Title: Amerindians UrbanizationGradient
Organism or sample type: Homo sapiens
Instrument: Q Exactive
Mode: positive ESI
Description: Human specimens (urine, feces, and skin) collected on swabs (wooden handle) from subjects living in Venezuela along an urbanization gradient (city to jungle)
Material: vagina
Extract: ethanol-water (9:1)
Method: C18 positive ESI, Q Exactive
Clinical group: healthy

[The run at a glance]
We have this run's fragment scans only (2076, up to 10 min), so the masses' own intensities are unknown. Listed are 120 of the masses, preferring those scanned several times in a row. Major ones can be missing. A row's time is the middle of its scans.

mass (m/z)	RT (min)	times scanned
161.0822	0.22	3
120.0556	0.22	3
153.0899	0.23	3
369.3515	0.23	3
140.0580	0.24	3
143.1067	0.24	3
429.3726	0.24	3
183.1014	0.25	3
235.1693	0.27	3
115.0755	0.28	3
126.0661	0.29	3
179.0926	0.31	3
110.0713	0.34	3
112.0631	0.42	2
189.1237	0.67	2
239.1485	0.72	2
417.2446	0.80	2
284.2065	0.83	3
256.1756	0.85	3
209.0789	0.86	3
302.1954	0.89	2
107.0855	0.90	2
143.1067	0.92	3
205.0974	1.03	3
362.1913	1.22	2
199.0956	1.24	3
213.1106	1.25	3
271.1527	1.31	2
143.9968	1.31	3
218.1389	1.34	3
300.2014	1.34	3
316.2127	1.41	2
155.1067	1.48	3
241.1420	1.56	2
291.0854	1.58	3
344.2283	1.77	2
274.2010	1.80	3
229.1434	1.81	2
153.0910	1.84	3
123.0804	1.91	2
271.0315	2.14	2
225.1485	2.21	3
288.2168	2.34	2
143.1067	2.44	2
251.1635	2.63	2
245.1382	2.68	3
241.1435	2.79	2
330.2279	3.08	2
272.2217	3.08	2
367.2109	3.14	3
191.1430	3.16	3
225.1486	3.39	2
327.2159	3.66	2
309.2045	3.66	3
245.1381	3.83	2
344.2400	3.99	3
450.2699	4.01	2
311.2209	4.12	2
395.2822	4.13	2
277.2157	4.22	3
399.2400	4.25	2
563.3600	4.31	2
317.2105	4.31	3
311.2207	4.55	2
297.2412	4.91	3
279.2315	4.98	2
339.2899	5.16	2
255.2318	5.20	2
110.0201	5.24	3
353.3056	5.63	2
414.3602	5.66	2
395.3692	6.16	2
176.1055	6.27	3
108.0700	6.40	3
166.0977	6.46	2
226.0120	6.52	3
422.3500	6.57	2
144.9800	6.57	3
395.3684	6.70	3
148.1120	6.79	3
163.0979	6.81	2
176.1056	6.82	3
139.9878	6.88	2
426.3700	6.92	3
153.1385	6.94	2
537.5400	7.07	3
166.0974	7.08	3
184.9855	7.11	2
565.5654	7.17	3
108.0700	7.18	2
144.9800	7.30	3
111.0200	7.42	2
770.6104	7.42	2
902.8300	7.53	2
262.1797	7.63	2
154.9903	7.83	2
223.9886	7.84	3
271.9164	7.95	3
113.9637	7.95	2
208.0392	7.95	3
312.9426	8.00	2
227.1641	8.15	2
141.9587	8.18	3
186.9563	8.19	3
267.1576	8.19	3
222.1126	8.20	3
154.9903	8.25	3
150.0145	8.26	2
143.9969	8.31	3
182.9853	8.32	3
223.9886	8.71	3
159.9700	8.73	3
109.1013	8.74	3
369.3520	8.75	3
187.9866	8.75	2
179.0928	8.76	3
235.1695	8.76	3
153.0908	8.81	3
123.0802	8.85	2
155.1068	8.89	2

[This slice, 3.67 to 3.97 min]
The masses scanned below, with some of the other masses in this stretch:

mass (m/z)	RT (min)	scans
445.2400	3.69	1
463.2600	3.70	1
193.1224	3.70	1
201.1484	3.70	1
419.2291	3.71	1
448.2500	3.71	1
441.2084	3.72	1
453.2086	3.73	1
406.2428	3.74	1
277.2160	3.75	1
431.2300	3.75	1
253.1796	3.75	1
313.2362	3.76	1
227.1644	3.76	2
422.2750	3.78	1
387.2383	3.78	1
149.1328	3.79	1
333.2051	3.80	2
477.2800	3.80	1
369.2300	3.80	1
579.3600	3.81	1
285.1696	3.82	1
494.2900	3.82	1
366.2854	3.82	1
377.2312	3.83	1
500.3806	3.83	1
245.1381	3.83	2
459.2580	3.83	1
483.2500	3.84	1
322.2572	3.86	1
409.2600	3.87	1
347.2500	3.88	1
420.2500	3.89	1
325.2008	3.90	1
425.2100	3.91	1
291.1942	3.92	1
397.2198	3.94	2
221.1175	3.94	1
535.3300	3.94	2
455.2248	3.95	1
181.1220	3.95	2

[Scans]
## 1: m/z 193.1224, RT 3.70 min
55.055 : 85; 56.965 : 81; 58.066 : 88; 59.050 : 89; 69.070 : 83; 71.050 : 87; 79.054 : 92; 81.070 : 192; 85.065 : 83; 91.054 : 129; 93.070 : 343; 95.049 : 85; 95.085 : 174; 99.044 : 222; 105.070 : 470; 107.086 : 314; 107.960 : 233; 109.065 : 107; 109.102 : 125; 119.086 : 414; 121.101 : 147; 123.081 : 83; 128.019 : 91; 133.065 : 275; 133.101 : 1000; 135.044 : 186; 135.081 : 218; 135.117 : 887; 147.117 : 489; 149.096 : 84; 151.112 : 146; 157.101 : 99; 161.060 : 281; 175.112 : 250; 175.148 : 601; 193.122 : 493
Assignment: The ion is C12H17O2+. Estimated probability 1.00.
Peaks:
- 55.055 = C4H7+ (C8H10O2 lost)
- 59.050 = C3H7O+ (C9H10O lost)
- 69.070 = C5H9+ (C7H8O2 lost)
- 71.050 = C4H7O+ (C8H10O lost)
- 79.054 = C6H7+ (C6H10O2 lost)
- 81.070 = C6H9+ (C6H8O2 lost)
- 85.065 = C5H9O+ (C7H8O lost)
- 91.054 = C7H7+ (C5H10O2 lost)
- 93.070 = C7H9+ (C5H8O2 lost)
- 95.049 = C6H7O+ (C6H10O lost)
- 95.085 = C7H11+ (C5H6O2 lost)
- 99.044 = C5H7O2+ (C7H10 lost)
- 105.070 = C8H9+ (C4H8O2 lost)
- 107.086 = C8H11+ (C4H6O2 lost)
- 109.065 = C7H9O+ (C5H8O lost)
- 109.102 = C8H13+ (C4H4O2 lost)
- 119.086 = C9H11+ (C3H6O2 lost)
- 133.065 = C9H9O+ (C3H8O lost)
- 135.044 = C8H7O2+ (C4H10 lost)
- 135.081 = C9H11O+ (C3H6O lost)
- 135.117 = C10H15+ (C2H2O2 lost)
- 147.117 = C11H15+ (CH2O2 lost)
- 149.096 = C10H13O+ (C2H4O lost)
- 151.112 = C10H15O+ (C2H2O lost)
- 157.101 = C12H13+ (2 H2O lost)
- 175.112 = C12H15O+ (H2O lost)
- 193.122 = C12H17O2+ precursor

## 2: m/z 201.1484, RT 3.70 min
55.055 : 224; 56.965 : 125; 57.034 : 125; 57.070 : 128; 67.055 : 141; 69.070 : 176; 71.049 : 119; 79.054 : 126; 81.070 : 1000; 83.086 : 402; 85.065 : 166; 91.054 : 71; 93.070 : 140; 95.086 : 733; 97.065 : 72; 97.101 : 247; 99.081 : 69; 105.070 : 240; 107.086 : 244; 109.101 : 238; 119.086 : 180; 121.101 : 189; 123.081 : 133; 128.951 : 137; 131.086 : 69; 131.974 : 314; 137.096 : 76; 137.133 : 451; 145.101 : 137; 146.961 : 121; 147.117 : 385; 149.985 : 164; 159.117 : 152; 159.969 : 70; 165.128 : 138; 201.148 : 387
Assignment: C11H21O3+; most likely C11H20O3 as [M+H]+. No structure assigned. Estimated probability 0.84.
Structure candidates for C11H20O3 [M+H]+, most likely first:
- 9-acetyl pelargonic acid, CC(=O)CCCCCCCCC(=O)O, p=0.27
- none of these, p=0.73
Peaks:
- 55.055 = C4H7+ (C7H14O3 lost)
- 57.034 = C3H5O+ (C8H16O2 lost)
- 57.070 = C4H9+ (C7H12O3 lost)
- 67.055 = C5H7+ (C6H14O3 lost)
- 69.070 = C5H9+ (C6H12O3 lost)
- 71.049 = C4H7O+ (C7H14O2 lost)
- 79.054 = C6H7+
- 81.070 = C6H9+ (C5H12O3 lost)
- 83.086 = C6H11+ (C5H10O3 lost)
- 85.065 = C5H9O+ (C6H12O2 lost)
- 91.054 = C7H7+
- 93.070 = C7H9+
- 95.086 = C7H11+ (C4H10O3 lost)
- 97.065 = C6H9O+ (C5H12O2 lost)
- 97.101 = C7H13+ (C4H8O3 lost)
- 99.081 = C6H11O+ (C5H10O2 lost)
- 105.070 = C8H9+
- 107.086 = C8H11+
- 109.101 = C8H13+ (C3H8O3 lost)
- 119.086 = C9H11+
- 131.086 = C10H11+
- 137.096 = C9H13O+
- 137.133 = C10H17+ (CH2O2 + H2O lost)
- 147.117 = C11H15+ (3 H2O lost)
- 165.128 = C11H17O+ (2 H2O lost)
- 201.148 = C11H21O3+ precursor

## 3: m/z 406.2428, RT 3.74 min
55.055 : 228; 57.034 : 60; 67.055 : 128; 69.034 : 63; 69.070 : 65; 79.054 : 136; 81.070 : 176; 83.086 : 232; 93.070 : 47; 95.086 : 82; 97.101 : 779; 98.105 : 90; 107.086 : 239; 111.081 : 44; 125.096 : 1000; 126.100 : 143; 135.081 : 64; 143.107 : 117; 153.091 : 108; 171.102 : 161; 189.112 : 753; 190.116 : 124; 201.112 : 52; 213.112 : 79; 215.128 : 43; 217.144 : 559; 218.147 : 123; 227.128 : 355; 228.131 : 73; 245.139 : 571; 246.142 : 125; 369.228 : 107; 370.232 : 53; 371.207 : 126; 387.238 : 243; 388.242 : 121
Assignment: Mass differences fit H2O + NH3 to 371.207. Low-mass fragments fit 107.086 C8H11+, 97.101 C7H13+, 95.086 C7H11+, 83.086 C6H11+, 81.070 C6H9+, 79.054 C6H7+, 69.070 C5H9+, 69.034 C4H5O+, 67.055 C5H7+, 57.034 C3H5O+, 55.055 C4H7+. Candidate ion formulas, none certain: C19H36NO8+ 0.44.

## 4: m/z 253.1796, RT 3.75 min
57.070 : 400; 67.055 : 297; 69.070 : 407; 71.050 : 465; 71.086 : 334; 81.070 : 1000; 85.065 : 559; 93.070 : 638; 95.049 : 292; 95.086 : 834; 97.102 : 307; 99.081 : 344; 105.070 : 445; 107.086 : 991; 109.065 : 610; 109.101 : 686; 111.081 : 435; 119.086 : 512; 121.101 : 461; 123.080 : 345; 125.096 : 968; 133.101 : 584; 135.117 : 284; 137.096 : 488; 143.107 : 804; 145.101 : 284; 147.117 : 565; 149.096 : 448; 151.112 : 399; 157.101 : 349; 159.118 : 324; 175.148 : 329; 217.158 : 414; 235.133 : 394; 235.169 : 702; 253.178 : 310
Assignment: C15H25O3+; most likely C15H24O3 as [M+H]+. No structure assigned. Estimated probability 0.80.
Peaks:
- 57.070 = C4H9+ (C11H16O3 lost)
- 67.055 = C5H7+ (C10H18O3 lost)
- 69.070 = C5H9+ (C10H16O3 lost)
- 71.050 = C4H7O+ (C11H18O2 lost)
- 71.086 = C5H11+ (C10H14O3 lost)
- 81.070 = C6H9+ (C9H16O3 lost)
- 85.065 = C5H9O+ (C10H16O2 lost)
- 93.070 = C7H9+ (C8H16O3 lost)
- 95.049 = C6H7O+ (C9H18O2 lost)
- 95.086 = C7H11+ (C8H14O3 lost)
- 97.102 = C7H13+ (C8H12O3 lost)
- 99.081 = C6H11O+ (C9H14O2 lost)
- 105.070 = C8H9+ (C7H16O3 lost)
- 107.086 = C8H11+ (C7H14O3 lost)
- 109.065 = C7H9O+ (C8H16O2 lost)
- 109.101 = C8H13+ (C7H12O3 lost)
- 111.081 = C7H11O+ (C8H14O2 lost)
- 119.086 = C9H11+ (C6H14O3 lost)
- 135.117 = C10H15+ (C5H10O3 lost)
- 137.096 = C9H13O+ (C6H12O2 lost)
- 143.107 = C8H15O2+ (C7H10O lost)
- 147.117 = C11H15+ (C4H10O3 lost)
- 149.096 = C10H13O+ (C5H12O2 lost)
- 151.112 = C10H15O+ (C5H10O2 lost)
- 157.101 = C12H13+
- 159.118 = C12H15+
- 175.148 = C13H19+ (C2H6O3 lost)
- 217.158 = C15H21O+ (2 H2O lost)
- 235.169 = C15H23O2+ (H2O lost)
- 253.178 = C15H25O3+ precursor

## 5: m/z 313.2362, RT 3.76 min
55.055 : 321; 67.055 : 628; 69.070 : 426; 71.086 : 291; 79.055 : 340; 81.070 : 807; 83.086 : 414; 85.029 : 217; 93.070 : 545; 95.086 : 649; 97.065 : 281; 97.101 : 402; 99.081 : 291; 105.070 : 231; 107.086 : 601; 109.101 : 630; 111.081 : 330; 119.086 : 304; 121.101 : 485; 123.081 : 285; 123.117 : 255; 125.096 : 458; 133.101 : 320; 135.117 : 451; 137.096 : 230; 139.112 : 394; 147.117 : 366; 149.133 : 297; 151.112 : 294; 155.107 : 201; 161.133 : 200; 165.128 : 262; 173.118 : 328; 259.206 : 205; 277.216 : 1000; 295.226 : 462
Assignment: Level 3: related to FA 18:2;O, with +O (+15.9949 Da). That gives C18H32O4 ([M+H]+). Likely change: an extra oxygen (hydroxylated or oxidized form). The link is tentative.
Peaks:
- 55.055 = C4H7+
- 67.055 = C5H7+
- 69.070 = C5H9+
- 71.086 = C5H11+
- 79.055 = C6H7+
- 81.070 = C6H9+
- 83.086 = C6H11+
- 85.029 = C4H5O2+
- 93.070 = C7H9+
- 95.086 = C7H11+
- 97.065 = C6H9O+
- 97.101 = C7H13+
- 99.081 = C6H11O+
- 105.070 = C8H9+
- 107.086 = C8H11+
- 109.101 = C8H13+
- 111.081 = C7H11O+
- 119.086 = C9H11+
- 123.117 = C9H15+ (C9H18O4 lost)
- 135.117 = C10H15+ (C8H18O4 lost)
- 137.096 = C9H13O+ (C9H20O3 lost)
- 139.112 = C9H15O+ (C9H18O3 lost)
- 147.117 = C11H15+
- 149.133 = C11H17+ (C7H16O4 lost)
- 151.112 = C10H15O+ (C8H18O3 lost)
- 155.107 = C9H15O2+ (C9H18O2 lost)
- 161.133 = C12H17+
- 165.128 = C11H17O+ (C7H16O3 lost)
- 259.206 = C18H27O+ (3 H2O lost)
- 277.216 = C18H29O2+ (2 H2O lost)
- 295.226 = C18H31O3+ (H2O lost)

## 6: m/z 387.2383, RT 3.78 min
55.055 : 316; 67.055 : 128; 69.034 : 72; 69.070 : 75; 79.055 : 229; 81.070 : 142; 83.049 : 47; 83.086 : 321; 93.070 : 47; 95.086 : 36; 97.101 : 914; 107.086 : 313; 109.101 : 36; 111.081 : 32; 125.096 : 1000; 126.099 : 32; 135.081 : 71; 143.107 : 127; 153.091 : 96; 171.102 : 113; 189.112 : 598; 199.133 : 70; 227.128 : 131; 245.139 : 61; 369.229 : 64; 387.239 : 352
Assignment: The ion is C20H35O7+. Estimated probability 1.00.
Peaks:
- 55.055 = C4H7+
- 67.055 = C5H7+
- 69.034 = C4H5O+
- 69.070 = C5H9+
- 79.055 = C6H7+
- 81.070 = C6H9+
- 83.049 = C5H7O+
- 83.086 = C6H11+
- 93.070 = C7H9+
- 97.101 = C7H13+
- 107.086 = C8H11+
- 135.081 = C9H11O+
- 143.107 = C8H15O2+
- 153.091 = C9H13O2+
- 171.102 = C9H15O3+
- 189.112 = C9H17O4+ (C11H18O3 lost)
- 199.133 = C11H19O3+ (C9H16O4 lost)
- 227.128 = C12H19O4+ (C8H16O3 lost)
- 245.139 = C12H21O5+ (C8H14O2 lost)
- 369.229 = C20H33O6+ (H2O lost)
- 387.239 = C20H35O7+ precursor

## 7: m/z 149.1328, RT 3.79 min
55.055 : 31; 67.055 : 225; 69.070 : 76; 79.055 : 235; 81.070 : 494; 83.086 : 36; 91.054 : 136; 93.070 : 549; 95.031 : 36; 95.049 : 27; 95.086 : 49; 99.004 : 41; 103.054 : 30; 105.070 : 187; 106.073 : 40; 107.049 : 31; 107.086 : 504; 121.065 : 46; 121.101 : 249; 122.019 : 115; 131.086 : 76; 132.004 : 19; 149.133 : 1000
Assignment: The ion is C11H17+. Estimated probability 1.00.
Peaks:
- 55.055 = C4H7+ (C7H10 lost)
- 67.055 = C5H7+ (C6H10 lost)
- 69.070 = C5H9+ (C6H8 lost)
- 79.055 = C6H7+ (C5H10 lost)
- 81.070 = C6H9+ (C5H8 lost)
- 83.086 = C6H11+ (C5H6 lost)
- 91.054 = C7H7+ (C4H10 lost)
- 93.070 = C7H9+ (C4H8 lost)
- 95.086 = C7H11+ (C4H6 lost)
- 105.070 = C8H9+ (C3H8 lost)
- 107.086 = C8H11+ (C3H6 lost)
- 149.133 = C11H17+ precursor

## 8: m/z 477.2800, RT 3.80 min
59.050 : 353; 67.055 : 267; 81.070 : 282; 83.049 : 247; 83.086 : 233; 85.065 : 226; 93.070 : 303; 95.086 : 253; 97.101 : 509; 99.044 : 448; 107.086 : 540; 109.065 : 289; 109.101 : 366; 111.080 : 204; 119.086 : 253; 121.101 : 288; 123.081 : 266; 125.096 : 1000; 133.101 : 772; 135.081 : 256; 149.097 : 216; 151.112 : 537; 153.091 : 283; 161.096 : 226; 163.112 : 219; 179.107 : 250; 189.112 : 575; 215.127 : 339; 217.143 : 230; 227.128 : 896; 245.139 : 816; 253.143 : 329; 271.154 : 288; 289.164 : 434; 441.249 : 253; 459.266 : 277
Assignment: Low-mass fragments fit 163.112 C11H15O+, 151.112 C10H15O+, 149.097 C10H13O+, 135.081 C9H11O+, 119.086 C9H11+, 109.101 C8H13+, 109.065 C7H9O+, 107.086 C8H11+, 99.044 C5H7O2+, 97.101 C7H13+, 95.086 C7H11+, 93.070 C7H9+, 85.065 C5H9O+, 83.086 C6H11+, 83.049 C5H7O+, 81.070 C6H9+, 67.055 C5H7+, 59.050 C3H7O+.

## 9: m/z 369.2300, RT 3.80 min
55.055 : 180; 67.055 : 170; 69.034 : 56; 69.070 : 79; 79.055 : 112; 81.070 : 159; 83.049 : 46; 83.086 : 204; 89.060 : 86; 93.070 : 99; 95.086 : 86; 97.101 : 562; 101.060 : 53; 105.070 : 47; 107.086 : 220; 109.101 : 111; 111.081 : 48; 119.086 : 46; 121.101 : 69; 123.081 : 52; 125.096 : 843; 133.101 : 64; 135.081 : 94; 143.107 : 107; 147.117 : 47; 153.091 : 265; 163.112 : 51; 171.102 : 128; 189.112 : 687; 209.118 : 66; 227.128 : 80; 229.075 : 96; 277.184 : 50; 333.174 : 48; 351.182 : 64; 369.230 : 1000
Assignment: The ion is C20H33O6+. Estimated probability 0.98.
Peaks:
- 55.055 = C4H7+
- 67.055 = C5H7+
- 69.034 = C4H5O+
- 69.070 = C5H9+
- 79.055 = C6H7+
- 81.070 = C6H9+
- 83.049 = C5H7O+
- 83.086 = C6H11+
- 89.060 = C4H9O2+
- 93.070 = C7H9+
- 95.086 = C7H11+
- 97.101 = C7H13+
- 101.060 = C5H9O2+
- 105.070 = C8H9+
- 107.086 = C8H11+
- 109.101 = C8H13+
- 111.081 = C7H11O+
- 119.086 = C9H11+
- 135.081 = C9H11O+
- 143.107 = C8H15O2+
- 147.117 = C11H15+
- 153.091 = C9H13O2+
- 163.112 = C11H15O+
- 171.102 = C9H15O3+ (C11H18O3 lost)
- 189.112 = C9H17O4+ (C11H16O2 lost)
- 209.118 = C12H17O3+ (C8H16O3 lost)
- 227.128 = C12H19O4+ (C8H14O2 lost)
- 369.230 = C20H33O6+ precursor

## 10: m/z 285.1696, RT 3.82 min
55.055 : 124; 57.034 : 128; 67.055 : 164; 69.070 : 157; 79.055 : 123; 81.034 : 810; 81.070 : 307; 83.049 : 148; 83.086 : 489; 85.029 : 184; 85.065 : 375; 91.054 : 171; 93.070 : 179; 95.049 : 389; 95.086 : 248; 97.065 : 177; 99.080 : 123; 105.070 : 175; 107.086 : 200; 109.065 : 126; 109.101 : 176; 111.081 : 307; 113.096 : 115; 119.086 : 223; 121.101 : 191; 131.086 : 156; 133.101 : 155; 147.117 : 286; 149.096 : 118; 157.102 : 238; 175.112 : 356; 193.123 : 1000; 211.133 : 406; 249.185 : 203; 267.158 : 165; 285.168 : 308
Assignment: C15H25O5+; most likely C15H24O5 as [M+H]+. No structure assigned. Estimated probability 0.71.
Structure candidates for C15H24O5 [M+H]+, most likely first:
- O=C(CCCCCCCc1ccco1)OCC(O)CO (in silico), p=0.11
- CCC=CCC1C(=O)CCC1CC(=O)OCC(O)CO, p=0.10
- none of these, p=0.79
Peaks:
- 55.055 = C4H7+
- 57.034 = C3H5O+
- 67.055 = C5H7+
- 69.070 = C5H9+
- 79.055 = C6H7+
- 81.034 = C5H5O+
- 81.070 = C6H9+
- 83.049 = C5H7O+
- 83.086 = C6H11+
- 85.029 = C4H5O2+
- 85.065 = C5H9O+
- 91.054 = C7H7+ (C8H18O5 lost)
- 93.070 = C7H9+ (C8H16O5 lost)
- 95.049 = C6H7O+ (C9H18O4 lost)
- 95.086 = C7H11+ (C8H14O5 lost)
- 97.065 = C6H9O+ (C9H16O4 lost)
- 99.080 = C6H11O+ (C9H14O4 lost)
- 105.070 = C8H9+ (C7H16O5 lost)
- 107.086 = C8H11+ (C7H14O5 lost)
- 109.065 = C7H9O+ (C8H16O4 lost)
- 109.101 = C8H13+ (C7H12O5 lost)
- 111.081 = C7H11O+ (C8H14O4 lost)
- 113.096 = C7H13O+ (C8H12O4 lost)
- 119.086 = C9H11+ (C6H14O5 lost)
- 131.086 = C10H11+
- 147.117 = C11H15+ (C4H10O5 lost)
- 149.096 = C10H13O+ (C5H12O4 lost)
- 157.102 = C12H13+
- 175.112 = C12H15O+
- 193.123 = C12H17O2+ (C3H8O3 lost)
- 211.133 = C12H19O3+ (C3H6O2 lost)
- 267.158 = C15H23O4+ (H2O lost)
- 285.168 = C15H25O5+ precursor

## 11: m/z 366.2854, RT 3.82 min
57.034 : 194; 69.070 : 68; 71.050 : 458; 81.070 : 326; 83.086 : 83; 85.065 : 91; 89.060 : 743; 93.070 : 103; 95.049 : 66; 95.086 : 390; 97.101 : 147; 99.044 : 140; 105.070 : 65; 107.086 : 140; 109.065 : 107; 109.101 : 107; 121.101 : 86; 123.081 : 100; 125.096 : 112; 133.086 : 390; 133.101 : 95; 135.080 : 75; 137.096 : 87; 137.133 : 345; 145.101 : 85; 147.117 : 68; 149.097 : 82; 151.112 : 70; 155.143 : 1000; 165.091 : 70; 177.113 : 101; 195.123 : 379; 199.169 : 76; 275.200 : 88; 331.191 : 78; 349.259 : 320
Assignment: C18H40NO6+; most likely C18H36O6 as [M+NH4]+. No structure assigned. Estimated probability 0.99. Class: Organooxygen compounds.
Peaks:
- 57.034 = C3H5O+
- 69.070 = C5H9+
- 71.050 = C4H7O+
- 81.070 = C6H9+
- 83.086 = C6H11+
- 85.065 = C5H9O+
- 89.060 = C4H9O2+
- 93.070 = C7H9+
- 95.049 = C6H7O+
- 95.086 = C7H11+
- 97.101 = C7H13+
- 99.044 = C5H7O2+
- 105.070 = C8H9+
- 107.086 = C8H11+
- 109.065 = C7H9O+
- 109.101 = C8H13+
- 135.080 = C9H11O+
- 137.096 = C9H13O+
- 137.133 = C10H17+
- 145.101 = C11H13+
- 147.117 = C11H15+
- 149.097 = C10H13O+
- 151.112 = C10H15O+
- 155.143 = C10H19O+
- 165.091 = C10H13O2+
- 177.113 = C8H17O4+ (C10H23NO2 lost)
- 195.123 = C8H19O5+ (C10H21NO lost)
- 199.169 = C12H23O2+
- 349.259 = C18H37O6+ (NH3 lost)

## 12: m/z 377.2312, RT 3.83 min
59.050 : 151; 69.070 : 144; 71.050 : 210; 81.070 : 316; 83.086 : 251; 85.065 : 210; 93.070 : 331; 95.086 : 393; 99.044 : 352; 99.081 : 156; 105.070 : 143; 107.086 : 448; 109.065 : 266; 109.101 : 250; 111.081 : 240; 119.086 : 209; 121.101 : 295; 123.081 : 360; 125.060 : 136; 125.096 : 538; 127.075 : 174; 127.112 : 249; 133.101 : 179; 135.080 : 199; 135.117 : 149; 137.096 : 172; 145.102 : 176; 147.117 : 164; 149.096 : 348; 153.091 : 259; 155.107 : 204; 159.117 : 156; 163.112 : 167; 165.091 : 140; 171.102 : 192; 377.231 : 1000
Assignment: The ion is C22H33O5+. Estimated probability 0.93.
Peaks:
- 59.050 = C3H7O+
- 69.070 = C5H9+
- 71.050 = C4H7O+
- 81.070 = C6H9+
- 83.086 = C6H11+
- 85.065 = C5H9O+
- 93.070 = C7H9+
- 95.086 = C7H11+
- 99.044 = C5H7O2+
- 99.081 = C6H11O+
- 105.070 = C8H9+
- 107.086 = C8H11+
- 109.065 = C7H9O+
- 109.101 = C8H13+
- 111.081 = C7H11O+
- 119.086 = C9H11+
- 125.060 = C7H9O2+
- 127.075 = C7H11O2+
- 127.112 = C8H15O+
- 135.080 = C9H11O+
- 135.117 = C10H15+
- 137.096 = C9H13O+
- 145.102 = C11H13+
- 147.117 = C11H15+
- 149.096 = C10H13O+
- 153.091 = C9H13O2+
- 155.107 = C9H15O2+
- 159.117 = C12H15+
- 163.112 = C11H15O+
- 165.091 = C10H13O2+
- 171.102 = C9H15O3+
- 377.231 = C22H33O5+ precursor

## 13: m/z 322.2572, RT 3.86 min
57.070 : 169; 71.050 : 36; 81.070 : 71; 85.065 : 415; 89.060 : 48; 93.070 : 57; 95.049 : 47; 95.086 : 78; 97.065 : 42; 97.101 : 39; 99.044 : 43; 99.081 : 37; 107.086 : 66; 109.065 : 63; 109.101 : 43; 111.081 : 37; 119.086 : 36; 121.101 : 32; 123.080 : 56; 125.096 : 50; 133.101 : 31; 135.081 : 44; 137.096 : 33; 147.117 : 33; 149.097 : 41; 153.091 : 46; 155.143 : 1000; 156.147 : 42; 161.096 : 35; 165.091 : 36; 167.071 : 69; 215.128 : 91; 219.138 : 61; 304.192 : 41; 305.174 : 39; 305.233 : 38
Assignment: C16H36NO5+; most likely C16H32O5 as [M+NH4]+. No structure assigned. Estimated probability 0.99.
Peaks:
- 57.070 = C4H9+
- 81.070 = C6H9+
- 85.065 = C5H9O+
- 89.060 = C4H9O2+
- 93.070 = C7H9+
- 95.049 = C6H7O+
- 95.086 = C7H11+
- 97.065 = C6H9O+
- 99.044 = C5H7O2+
- 107.086 = C8H11+
- 109.065 = C7H9O+
- 109.101 = C8H13+
- 135.081 = C9H11O+
- 149.097 = C10H13O+
- 153.091 = C9H13O2+
- 155.143 = C10H19O+

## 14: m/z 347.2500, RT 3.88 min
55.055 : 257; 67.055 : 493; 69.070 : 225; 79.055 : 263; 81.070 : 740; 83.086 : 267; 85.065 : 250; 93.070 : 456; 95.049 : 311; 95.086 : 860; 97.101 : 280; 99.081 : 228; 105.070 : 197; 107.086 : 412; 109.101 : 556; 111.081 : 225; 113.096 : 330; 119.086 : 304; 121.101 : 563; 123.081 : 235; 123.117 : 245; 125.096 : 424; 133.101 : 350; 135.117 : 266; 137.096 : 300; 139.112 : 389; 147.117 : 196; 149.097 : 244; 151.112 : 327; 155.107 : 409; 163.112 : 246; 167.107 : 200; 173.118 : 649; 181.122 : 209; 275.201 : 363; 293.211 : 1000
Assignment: Low-mass fragments fit 147.117 C11H15+, 139.112 C9H15O+, 135.117 C10H15+, 123.117 C9H15+, 119.086 C9H11+, 111.081 C7H11O+, 109.101 C8H13+, 107.086 C8H11+, 105.070 C8H9+, 99.081 C6H11O+, 97.101 C7H13+, 95.086 C7H11+, 95.049 C6H7O+, 93.070 C7H9+, 85.065 C5H9O+, 83.086 C6H11+, 81.070 C6H9+, 79.055 C6H7+, 69.070 C5H9+, 67.055 C5H7+, 55.055 C4H7+.

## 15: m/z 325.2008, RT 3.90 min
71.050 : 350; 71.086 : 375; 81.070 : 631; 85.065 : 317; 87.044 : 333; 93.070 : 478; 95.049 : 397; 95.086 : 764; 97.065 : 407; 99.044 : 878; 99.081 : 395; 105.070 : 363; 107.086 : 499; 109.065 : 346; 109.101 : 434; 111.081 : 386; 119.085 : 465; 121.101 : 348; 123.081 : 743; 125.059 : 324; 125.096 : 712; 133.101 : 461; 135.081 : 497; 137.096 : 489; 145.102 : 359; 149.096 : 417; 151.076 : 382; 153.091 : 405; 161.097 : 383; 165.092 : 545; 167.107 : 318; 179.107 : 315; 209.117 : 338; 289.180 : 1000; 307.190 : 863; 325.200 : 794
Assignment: The ion is C18H29O5+. Estimated probability 1.00.
Peaks:
- 71.050 = C4H7O+
- 71.086 = C5H11+
- 81.070 = C6H9+
- 85.065 = C5H9O+
- 87.044 = C4H7O2+
- 93.070 = C7H9+
- 95.049 = C6H7O+
- 95.086 = C7H11+
- 97.065 = C6H9O+
- 99.044 = C5H7O2+
- 99.081 = C6H11O+
- 105.070 = C8H9+
- 107.086 = C8H11+
- 109.065 = C7H9O+
- 109.101 = C8H13+
- 111.081 = C7H11O+
- 119.085 = C9H11+
- 125.059 = C7H9O2+
- 135.081 = C9H11O+ (C9H18O4 lost)
- 137.096 = C9H13O+ (C9H16O4 lost)
- 145.102 = C11H13+ (C7H16O5 lost)
- 149.096 = C10H13O+ (C8H16O4 lost)
- 151.076 = C9H11O2+ (C9H18O3 lost)
- 153.091 = C9H13O2+ (C9H16O3 lost)
- 161.097 = C11H13O+ (C7H16O4 lost)
- 165.092 = C10H13O2+ (C8H16O3 lost)
- 167.107 = C10H15O2+ (C8H14O3 lost)
- 179.107 = C11H15O2+ (C7H14O3 lost)
- 209.117 = C12H17O3+ (C6H12O2 lost)
- 289.180 = C18H25O3+ (2 H2O lost)
- 307.190 = C18H27O4+ (H2O lost)
- 325.200 = C18H29O5+ precursor

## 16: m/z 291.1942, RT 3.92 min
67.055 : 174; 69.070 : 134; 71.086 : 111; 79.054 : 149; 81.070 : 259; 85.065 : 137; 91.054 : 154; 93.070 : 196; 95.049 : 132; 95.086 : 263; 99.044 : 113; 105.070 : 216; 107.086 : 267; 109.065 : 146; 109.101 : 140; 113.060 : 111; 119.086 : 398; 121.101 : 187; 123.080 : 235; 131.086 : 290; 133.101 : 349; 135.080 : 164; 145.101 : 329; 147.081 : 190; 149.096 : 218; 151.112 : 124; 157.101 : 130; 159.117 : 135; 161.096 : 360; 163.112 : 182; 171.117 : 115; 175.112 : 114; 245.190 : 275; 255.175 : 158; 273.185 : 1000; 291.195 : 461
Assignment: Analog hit: FA 18:2;O3 | [M+H-2H2O]+ | delta -2.0157 | -H2. Ion formula C18H27O3+. The scaffold is a hypothesis.
Peaks:
- 67.055 = C5H7+
- 69.070 = C5H9+
- 79.054 = C6H7+
- 81.070 = C6H9+
- 91.054 = C7H7+
- 93.070 = C7H9+ (C11H18O3 lost)
- 95.049 = C6H7O+ (C12H20O2 lost)
- 95.086 = C7H11+ (C11H16O3 lost)
- 105.070 = C8H9+ (C10H18O3 lost)
- 107.086 = C8H11+ (C10H16O3 lost)
- 109.065 = C7H9O+ (C11H18O2 lost)
- 109.101 = C8H13+ (C10H14O3 lost)
- 119.086 = C9H11+ (C9H16O3 lost)
- 131.086 = C10H11+ (C8H16O3 lost)
- 135.080 = C9H11O+ (C9H16O2 lost)
- 145.101 = C11H13+ (C7H14O3 lost)
- 147.081 = C10H11O+ (C8H16O2 lost)
- 149.096 = C10H13O+ (C8H14O2 lost)
- 151.112 = C10H15O+ (C8H12O2 lost)
- 157.101 = C12H13+ (C6H14O3 lost)
- 159.117 = C12H15+ (C6H12O3 lost)
- 161.096 = C11H13O+ (C7H14O2 lost)
- 163.112 = C11H15O+ (C7H12O2 lost)
- 171.117 = C13H15+ (C5H12O3 lost)
- 245.190 = C17H25O+ (CH2O2 lost)
- 255.175 = C18H23O+ (2 H2O lost)
- 273.185 = C18H25O2+ (H2O lost)
- 291.195 = C18H27O3+ precursor

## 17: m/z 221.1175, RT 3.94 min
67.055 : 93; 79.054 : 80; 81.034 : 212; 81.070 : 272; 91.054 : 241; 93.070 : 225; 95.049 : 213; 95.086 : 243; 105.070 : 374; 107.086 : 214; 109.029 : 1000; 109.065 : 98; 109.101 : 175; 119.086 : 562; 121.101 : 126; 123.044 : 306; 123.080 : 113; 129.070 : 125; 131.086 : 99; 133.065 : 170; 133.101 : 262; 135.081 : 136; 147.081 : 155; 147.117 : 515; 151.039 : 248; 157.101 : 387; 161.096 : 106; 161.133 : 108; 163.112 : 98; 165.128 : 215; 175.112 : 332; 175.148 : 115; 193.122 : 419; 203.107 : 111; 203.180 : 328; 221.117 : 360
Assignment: The ion is C13H17O3+. Estimated probability 1.00.
Structure candidates for C13H18O4 [M+H-H2O]+, most likely first:
- 8-(5-formylfuran-2-yl)octanoic acid, O=Cc1ccc(CCCCCCCC(=O)O)o1, p=0.37
- none of these, p=0.63
Peaks:
- 67.055 = C5H7+ (C8H10O3 lost)
- 79.054 = C6H7+ (C7H10O3 lost)
- 81.034 = C5H5O+ (C8H12O2 lost)
- 81.070 = C6H9+ (C7H8O3 lost)
- 91.054 = C7H7+ (C6H10O3 lost)
- 93.070 = C7H9+ (C6H8O3 lost)
- 95.049 = C6H7O+ (C7H10O2 lost)
- 95.086 = C7H11+ (C6H6O3 lost)
- 105.070 = C8H9+ (C5H8O3 lost)
- 107.086 = C8H11+ (C5H6O3 lost)
- 109.029 = C6H5O2+ (C7H12O lost)
- 109.065 = C7H9O+ (C6H8O2 lost)
- 109.101 = C8H13+ (C5H4O3 lost)
- 119.086 = C9H11+ (C4H6O3 lost)
- 123.044 = C7H7O2+ (C6H10O lost)
- 129.070 = C10H9+ (C3H8O3 lost)
- 131.086 = C10H11+ (C3H6O3 lost)
- 133.065 = C9H9O+ (C4H8O2 lost)
- 135.081 = C9H11O+ (C4H6O2 lost)
- 147.081 = C10H11O+ (C3H6O2 lost)
- 147.117 = C11H15+ (C2H2O3 lost)
- 151.039 = C8H7O3+ (C5H10 lost)
- 157.101 = C12H13+ (CH2O2 + H2O lost)
- 161.096 = C11H13O+ (C2H4O2 lost)
- 163.112 = C11H15O+ (C2H2O2 lost)
- 165.128 = C11H17O+ (C2O2 lost)
- 175.112 = C12H15O+ (CH2O2 lost)
- 193.122 = C12H17O2+ (CO lost)
- 203.107 = C13H15O2+ (H2O lost)
- 221.117 = C13H17O3+ precursor

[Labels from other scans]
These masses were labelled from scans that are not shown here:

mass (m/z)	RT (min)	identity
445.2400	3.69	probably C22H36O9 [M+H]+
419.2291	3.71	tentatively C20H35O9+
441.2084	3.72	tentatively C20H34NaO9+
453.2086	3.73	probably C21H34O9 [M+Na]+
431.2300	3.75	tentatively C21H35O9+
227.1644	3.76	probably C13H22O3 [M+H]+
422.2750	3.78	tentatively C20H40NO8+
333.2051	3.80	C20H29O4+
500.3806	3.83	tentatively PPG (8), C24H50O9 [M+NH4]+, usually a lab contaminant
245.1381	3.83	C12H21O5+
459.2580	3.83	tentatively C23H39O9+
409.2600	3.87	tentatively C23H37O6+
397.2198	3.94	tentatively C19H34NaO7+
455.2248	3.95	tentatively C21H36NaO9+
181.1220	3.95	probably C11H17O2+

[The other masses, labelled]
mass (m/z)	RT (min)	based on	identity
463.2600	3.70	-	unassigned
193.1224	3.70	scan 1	C12H17O2+
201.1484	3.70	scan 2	probably C11H20O3 [M+H]+
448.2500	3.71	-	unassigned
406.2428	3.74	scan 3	unassigned
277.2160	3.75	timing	probably [M+H-2H2O]+ of the molecule that gives 313.2362 (C18H32O4)
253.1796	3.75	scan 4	probably C15H24O3 [M+H]+
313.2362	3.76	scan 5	probably C18H32O4 [M+H]+
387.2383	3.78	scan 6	C20H35O7+
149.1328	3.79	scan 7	C11H17+
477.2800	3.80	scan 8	unassigned
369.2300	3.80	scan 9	C20H33O6+
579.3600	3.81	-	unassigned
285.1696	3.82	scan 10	probably C15H24O5 [M+H]+
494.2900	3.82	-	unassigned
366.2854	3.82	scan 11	probably C18H36O6 [M+NH4]+
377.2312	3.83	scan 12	C22H33O5+
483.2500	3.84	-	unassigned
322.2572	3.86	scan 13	probably C16H32O5 [M+NH4]+
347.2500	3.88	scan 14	unassigned
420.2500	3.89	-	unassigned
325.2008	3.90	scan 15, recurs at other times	C18H29O5+ (perhaps background, or a peak's tail)
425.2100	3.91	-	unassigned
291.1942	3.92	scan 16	C18H27O3+
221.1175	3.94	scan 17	C13H17O3+
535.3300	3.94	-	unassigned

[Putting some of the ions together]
- At 3.76 min, 2 masses probably come from one molecule, C18H32O4: 313.2362 [M+H]+ and 277.2160 [M+H-2H2O]+.